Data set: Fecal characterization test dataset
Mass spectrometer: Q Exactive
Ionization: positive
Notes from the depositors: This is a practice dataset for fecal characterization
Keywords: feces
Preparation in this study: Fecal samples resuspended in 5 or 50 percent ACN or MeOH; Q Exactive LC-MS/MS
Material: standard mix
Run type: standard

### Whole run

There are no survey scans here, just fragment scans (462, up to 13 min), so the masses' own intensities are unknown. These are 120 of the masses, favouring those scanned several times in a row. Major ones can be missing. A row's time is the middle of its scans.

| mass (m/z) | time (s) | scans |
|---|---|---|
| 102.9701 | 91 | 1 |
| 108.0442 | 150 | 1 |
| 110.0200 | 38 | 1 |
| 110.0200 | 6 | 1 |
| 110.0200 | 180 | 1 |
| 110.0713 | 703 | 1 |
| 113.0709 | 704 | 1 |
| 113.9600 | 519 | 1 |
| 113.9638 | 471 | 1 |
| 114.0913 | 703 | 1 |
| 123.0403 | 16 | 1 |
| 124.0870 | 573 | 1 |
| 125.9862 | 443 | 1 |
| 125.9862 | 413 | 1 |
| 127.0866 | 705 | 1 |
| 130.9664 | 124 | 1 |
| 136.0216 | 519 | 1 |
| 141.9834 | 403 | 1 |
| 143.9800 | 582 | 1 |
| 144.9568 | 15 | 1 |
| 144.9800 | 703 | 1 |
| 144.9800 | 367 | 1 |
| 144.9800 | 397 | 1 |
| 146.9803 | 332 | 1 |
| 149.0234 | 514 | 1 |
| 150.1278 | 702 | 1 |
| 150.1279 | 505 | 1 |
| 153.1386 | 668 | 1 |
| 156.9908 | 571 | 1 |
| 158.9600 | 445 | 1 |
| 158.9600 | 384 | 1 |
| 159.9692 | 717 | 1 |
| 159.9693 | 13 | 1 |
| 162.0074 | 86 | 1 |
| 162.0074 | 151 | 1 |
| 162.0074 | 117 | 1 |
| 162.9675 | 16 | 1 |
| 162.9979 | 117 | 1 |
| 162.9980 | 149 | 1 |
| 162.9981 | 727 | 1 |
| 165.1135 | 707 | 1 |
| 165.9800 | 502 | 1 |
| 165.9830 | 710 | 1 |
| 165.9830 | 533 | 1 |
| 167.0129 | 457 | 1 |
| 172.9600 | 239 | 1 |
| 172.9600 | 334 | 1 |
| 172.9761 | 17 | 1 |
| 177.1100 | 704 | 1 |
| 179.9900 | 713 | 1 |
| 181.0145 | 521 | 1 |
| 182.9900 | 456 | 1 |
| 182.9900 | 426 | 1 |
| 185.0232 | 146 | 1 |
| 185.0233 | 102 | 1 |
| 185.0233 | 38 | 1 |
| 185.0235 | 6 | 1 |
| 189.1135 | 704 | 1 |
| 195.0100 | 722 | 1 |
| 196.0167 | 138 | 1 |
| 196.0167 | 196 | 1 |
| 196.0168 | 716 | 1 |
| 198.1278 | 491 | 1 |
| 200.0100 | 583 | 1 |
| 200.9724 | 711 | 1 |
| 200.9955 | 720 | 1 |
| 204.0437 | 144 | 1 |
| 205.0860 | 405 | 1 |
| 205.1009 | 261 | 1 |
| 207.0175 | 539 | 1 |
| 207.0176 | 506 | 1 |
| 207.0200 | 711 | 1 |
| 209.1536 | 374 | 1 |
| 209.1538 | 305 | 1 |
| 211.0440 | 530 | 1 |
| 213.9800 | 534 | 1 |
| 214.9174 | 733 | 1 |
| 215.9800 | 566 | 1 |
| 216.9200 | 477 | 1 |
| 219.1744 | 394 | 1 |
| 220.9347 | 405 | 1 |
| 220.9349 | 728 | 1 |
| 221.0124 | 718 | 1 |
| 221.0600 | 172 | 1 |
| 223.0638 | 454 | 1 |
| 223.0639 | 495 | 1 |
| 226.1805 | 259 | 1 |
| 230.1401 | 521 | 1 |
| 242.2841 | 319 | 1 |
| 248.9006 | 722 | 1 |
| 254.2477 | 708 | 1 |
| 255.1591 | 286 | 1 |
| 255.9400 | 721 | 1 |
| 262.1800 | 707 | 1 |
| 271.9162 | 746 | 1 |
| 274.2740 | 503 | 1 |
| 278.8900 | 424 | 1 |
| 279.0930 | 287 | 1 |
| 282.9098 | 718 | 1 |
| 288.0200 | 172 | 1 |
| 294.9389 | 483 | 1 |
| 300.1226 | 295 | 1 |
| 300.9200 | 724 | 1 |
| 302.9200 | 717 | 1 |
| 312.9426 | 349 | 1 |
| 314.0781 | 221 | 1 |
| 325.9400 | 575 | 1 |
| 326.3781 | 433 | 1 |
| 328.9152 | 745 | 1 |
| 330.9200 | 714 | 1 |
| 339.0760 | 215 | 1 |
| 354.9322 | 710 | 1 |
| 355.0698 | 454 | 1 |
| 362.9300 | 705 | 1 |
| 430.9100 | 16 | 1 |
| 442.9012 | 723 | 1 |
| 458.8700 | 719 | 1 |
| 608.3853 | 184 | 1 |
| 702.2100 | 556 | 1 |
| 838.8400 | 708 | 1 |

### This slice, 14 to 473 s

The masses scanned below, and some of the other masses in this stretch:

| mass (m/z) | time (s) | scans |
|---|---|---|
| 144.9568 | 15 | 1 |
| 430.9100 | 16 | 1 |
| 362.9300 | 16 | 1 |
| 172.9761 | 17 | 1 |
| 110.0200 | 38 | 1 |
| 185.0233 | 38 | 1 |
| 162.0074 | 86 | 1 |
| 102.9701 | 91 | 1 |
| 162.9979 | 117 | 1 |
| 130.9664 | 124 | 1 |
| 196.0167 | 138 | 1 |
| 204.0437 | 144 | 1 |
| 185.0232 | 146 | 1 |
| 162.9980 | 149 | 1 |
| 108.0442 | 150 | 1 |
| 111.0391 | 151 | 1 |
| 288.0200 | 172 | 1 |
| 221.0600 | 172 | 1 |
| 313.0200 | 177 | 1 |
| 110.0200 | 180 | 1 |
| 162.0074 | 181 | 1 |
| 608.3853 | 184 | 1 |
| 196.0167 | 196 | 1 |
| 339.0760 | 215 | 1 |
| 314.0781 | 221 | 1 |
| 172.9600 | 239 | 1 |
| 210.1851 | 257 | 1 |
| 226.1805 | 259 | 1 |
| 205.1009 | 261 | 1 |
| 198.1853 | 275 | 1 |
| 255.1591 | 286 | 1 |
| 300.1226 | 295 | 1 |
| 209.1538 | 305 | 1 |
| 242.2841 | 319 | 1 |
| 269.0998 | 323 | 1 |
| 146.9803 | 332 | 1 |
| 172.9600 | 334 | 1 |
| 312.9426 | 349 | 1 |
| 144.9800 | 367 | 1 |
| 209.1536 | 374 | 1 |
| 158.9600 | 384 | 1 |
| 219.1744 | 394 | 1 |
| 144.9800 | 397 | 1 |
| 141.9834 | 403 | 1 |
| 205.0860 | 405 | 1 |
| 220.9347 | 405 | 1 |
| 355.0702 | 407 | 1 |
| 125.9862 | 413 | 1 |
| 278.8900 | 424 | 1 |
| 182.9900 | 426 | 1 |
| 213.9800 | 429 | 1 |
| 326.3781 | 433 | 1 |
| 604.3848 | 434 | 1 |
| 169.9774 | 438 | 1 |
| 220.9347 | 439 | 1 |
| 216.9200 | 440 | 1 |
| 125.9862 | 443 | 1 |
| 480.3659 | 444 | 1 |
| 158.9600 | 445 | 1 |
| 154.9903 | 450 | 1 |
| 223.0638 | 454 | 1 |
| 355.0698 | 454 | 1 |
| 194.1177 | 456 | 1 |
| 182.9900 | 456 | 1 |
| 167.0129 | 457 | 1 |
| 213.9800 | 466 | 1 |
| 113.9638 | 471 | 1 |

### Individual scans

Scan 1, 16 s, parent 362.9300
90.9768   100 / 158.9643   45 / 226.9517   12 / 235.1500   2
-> Likely salt cluster ion.

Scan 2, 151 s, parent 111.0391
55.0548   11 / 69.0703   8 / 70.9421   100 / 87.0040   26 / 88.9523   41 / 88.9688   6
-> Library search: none. No formula scored well.

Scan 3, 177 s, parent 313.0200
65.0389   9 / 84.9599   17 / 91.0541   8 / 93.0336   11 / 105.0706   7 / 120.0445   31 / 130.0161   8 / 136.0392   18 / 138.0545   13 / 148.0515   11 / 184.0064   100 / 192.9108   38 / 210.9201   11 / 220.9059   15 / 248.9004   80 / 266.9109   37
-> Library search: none. No formula scored well.

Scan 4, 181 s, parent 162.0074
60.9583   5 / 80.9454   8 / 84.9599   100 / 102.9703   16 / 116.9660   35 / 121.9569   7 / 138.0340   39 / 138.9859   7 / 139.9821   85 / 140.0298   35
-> Likely inorganic or metal-containing ion.

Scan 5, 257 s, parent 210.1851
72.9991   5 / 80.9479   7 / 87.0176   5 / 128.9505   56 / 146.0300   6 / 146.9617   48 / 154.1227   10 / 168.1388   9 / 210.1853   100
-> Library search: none. No formula scored well. Precursor loses C3H6 to 168.1388, C4H8 to 154.1227.

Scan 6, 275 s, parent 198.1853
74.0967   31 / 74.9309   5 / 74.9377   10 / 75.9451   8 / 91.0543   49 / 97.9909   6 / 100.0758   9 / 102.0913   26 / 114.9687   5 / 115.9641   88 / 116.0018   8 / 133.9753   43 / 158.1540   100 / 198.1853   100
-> Best ion formula, uncertain: C12H24NO+.
Peak assignments: 74.0967: C4H12N+ | 91.0543: C7H7+ | 100.0758: C5H10NO+ loss of C7H14 | 102.0913: C5H12NO+ loss of C7H12 | 158.1540: C9H20NO+ loss of C3H4 | 198.1853: precursor

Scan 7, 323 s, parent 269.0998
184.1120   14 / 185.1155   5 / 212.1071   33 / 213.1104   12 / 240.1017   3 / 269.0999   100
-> Best ion formula, uncertain: C16H14NO3+. What was isolated is the M+1 isotope of that ion.

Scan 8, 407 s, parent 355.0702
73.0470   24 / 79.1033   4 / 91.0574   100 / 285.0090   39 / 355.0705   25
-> Likely siloxane background ion.

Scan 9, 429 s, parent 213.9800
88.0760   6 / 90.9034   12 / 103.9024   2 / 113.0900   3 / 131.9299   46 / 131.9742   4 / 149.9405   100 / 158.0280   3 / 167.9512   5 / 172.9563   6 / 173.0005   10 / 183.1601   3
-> Likely inorganic or metal-containing ion.

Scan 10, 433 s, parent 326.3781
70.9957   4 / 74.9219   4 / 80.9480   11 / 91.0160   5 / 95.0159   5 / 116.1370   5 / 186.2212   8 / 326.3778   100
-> Best ion formula, uncertain: C22H48N+.

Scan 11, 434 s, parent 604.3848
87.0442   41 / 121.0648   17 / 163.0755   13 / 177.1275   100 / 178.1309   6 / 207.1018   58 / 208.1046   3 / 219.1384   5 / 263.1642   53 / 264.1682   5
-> Likely Cc1cc(CCC(=O)OCCOCCOCCOC(=O)CCc2cc(C)c(O)c(C(C)(C)C)c2)cc(C(C)(C)C)c1O (C34H50O8, [M+NH4]+).
Structure candidates for C34H50O8 [M+NH4]+, most likely first: Cc1cc(CCC(=O)OCCOCCOCCOC(=O)CCc2cc(C)c(O)c(C(C)(C)C)c2)cc(C(C)(C)C)c1O, p=85% | something else, p=15%
Peak assignments: 87.0442: C4H7O2+ | 121.0648: C8H9O+ | 163.0755: C10H11O2+ | 177.1275: C12H17O+ from *Cc1cc(C)c(O)c(C(C)(C)C)c1 | 207.1018: C12H15O3+ | 219.1384: C14H19O2+ from *C(=O)CCc1cc(C)c(O)c(C(C)(C)C)c1 | 263.1642: C16H23O3+ from *CCOC(=O)CCc1cc(C)c(O)c(C(C)(C)C)c1

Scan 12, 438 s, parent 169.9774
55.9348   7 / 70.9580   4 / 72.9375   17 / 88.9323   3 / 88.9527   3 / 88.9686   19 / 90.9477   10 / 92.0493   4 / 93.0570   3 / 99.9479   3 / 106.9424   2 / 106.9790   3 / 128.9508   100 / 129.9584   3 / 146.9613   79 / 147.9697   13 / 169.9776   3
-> Likely inorganic or metal-containing ion.

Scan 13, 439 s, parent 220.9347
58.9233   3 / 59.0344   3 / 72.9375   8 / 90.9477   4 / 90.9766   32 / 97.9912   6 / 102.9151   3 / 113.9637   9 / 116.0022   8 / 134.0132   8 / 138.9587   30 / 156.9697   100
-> Likely inorganic or metal-containing ion.

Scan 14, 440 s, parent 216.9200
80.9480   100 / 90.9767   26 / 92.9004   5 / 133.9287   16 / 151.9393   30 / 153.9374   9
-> Likely inorganic or metal-containing ion.

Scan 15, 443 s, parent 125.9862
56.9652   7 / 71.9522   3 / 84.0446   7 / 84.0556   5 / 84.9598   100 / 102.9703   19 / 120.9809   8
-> Reads as calcium adduct ion (CaC3H4NO2+).

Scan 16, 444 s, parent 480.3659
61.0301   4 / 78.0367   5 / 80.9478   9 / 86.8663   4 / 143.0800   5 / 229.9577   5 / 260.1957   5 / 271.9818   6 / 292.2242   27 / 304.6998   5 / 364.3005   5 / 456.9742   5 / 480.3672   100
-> Best ion formula, uncertain: C26H51NNaO5+. A better scan would help confirm this.

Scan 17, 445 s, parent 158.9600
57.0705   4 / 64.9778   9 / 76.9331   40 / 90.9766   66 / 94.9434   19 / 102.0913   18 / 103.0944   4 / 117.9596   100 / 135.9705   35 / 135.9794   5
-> Likely inorganic or metal-containing ion.

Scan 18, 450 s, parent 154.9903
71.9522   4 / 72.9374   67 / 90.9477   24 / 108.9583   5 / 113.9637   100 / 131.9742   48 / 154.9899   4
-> Likely inorganic or metal-containing ion.

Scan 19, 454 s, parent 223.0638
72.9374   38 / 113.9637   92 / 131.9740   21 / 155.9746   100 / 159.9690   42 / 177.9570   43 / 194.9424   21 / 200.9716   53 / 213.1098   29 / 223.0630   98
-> Likely inorganic or metal-containing ion. A better scan would help confirm this.

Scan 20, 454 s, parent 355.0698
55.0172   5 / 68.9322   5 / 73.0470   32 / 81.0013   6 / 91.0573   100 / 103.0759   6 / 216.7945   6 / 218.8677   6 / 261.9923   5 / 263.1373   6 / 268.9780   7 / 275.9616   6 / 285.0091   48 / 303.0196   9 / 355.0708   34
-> Likely siloxane background ion.

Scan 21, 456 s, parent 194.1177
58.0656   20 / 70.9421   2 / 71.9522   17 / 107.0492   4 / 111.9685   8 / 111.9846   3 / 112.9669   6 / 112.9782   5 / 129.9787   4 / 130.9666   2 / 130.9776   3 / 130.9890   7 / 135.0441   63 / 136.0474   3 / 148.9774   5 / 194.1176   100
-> Likely formula C11H16NO2 ([M]+, ion C11H16NO2+).
Structure candidates for C11H16NO2 [M]+, most likely first: (4-carboxyphenyl)methyl-trimethylazanium, C[N+](C)(C)Cc1ccc(C(=O)O)cc1, p=48% | (3-carboxyphenyl)methyl-trimethylazanium, C[N+](C)(C)Cc1cccc(C(=O)O)c1, p=3% | something else, p=49%
Peak assignments: 58.0656: C3H8N+ | 107.0492: C7H7O+ loss of C4H9NO | 135.0441: C8H7O2+ loss of C3H9N | 194.1176: precursor

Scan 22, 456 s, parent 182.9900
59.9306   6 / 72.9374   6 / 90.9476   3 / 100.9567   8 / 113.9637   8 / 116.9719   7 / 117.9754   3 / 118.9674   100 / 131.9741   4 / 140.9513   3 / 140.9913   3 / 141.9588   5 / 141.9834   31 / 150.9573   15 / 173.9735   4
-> Likely inorganic or metal-containing ion.

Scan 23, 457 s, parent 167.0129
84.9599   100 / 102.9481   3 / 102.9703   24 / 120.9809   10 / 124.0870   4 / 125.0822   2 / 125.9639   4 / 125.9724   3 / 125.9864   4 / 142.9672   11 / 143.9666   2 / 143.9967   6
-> Likely inorganic or metal-containing ion.

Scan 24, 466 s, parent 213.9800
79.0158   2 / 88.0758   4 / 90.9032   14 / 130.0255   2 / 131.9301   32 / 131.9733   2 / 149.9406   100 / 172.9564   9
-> Likely inorganic or metal-containing ion.

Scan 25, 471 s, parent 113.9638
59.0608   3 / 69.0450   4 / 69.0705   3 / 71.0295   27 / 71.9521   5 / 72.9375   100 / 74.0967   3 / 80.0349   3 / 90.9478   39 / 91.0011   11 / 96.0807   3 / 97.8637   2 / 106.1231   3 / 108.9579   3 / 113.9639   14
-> Reads as iron adduct ion (FeC2H4NO+).

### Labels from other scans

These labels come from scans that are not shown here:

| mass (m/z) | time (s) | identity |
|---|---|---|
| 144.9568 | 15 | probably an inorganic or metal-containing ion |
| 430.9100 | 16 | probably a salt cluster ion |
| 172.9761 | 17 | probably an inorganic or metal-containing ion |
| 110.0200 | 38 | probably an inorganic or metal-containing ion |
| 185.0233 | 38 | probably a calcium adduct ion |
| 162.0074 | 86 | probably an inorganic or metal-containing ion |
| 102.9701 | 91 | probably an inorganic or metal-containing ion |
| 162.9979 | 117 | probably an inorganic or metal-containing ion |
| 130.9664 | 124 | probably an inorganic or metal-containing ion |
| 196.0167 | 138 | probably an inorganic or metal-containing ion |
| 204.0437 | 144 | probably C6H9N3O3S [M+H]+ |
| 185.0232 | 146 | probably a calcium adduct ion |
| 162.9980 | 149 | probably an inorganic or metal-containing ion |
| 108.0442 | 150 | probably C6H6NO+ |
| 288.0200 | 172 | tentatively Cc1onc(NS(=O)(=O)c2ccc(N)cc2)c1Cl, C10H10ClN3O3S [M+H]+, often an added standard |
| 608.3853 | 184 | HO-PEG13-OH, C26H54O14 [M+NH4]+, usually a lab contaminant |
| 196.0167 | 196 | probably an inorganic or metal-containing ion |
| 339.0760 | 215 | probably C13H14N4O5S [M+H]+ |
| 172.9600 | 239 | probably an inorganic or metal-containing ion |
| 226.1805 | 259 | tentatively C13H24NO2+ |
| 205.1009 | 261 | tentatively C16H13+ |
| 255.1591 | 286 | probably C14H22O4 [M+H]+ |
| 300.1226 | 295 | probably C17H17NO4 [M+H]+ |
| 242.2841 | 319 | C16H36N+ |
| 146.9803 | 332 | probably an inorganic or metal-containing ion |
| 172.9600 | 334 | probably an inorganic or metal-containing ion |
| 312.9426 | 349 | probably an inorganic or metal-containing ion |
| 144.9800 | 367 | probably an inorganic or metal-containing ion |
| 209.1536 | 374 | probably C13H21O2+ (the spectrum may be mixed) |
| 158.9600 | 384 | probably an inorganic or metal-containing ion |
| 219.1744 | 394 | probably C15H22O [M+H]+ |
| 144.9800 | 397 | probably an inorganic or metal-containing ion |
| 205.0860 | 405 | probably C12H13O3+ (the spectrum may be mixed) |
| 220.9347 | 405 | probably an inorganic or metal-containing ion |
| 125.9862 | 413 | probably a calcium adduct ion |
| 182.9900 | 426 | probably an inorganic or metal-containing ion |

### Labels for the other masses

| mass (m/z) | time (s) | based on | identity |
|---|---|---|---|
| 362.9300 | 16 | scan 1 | probably a salt cluster ion |
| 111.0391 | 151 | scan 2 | no label |
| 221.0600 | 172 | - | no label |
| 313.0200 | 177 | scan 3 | no label |
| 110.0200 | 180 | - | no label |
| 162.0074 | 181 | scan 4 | probably an inorganic or metal-containing ion |
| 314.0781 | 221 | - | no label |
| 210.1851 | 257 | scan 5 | no label |
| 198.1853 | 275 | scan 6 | tentatively C12H24NO+ |
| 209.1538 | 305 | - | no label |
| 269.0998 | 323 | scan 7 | perhaps an isotope peak of C16H14NO3+ |
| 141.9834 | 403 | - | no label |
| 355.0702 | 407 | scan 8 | probably a siloxane background ion |
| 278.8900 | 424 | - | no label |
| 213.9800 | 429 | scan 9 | probably an inorganic or metal-containing ion |
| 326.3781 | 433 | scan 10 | tentatively C22H48N+ |
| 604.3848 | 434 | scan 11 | likely Cc1cc(CCC(=O)OCCOCCOCCOC(=O)CCc2cc(C)c(O)c(C(C)(C)C)c2)cc(C(C)(C)C)c1O, C34H50O8 [M+NH4]+, usually a lab contaminant |
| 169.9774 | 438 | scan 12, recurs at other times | probably an inorganic or metal-containing ion (perhaps background, or a peak's tail) |
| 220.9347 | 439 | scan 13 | probably an inorganic or metal-containing ion |
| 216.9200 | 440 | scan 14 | probably an inorganic or metal-containing ion |
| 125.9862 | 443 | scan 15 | probably a calcium adduct ion |
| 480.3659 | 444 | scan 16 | tentatively C26H51NNaO5+ |
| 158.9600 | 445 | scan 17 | probably an inorganic or metal-containing ion |
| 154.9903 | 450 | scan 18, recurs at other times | probably an inorganic or metal-containing ion (perhaps background, or a peak's tail) |
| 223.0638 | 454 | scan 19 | probably an inorganic or metal-containing ion |
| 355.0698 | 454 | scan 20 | probably a siloxane background ion |
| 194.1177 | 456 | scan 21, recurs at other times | probably C11H16NO2 [M]+ (perhaps background, or a peak's tail) |
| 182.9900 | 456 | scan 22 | probably an inorganic or metal-containing ion |
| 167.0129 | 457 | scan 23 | probably an inorganic or metal-containing ion |
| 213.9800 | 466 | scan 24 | probably an inorganic or metal-containing ion |
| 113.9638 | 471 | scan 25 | probably an iron adduct ion |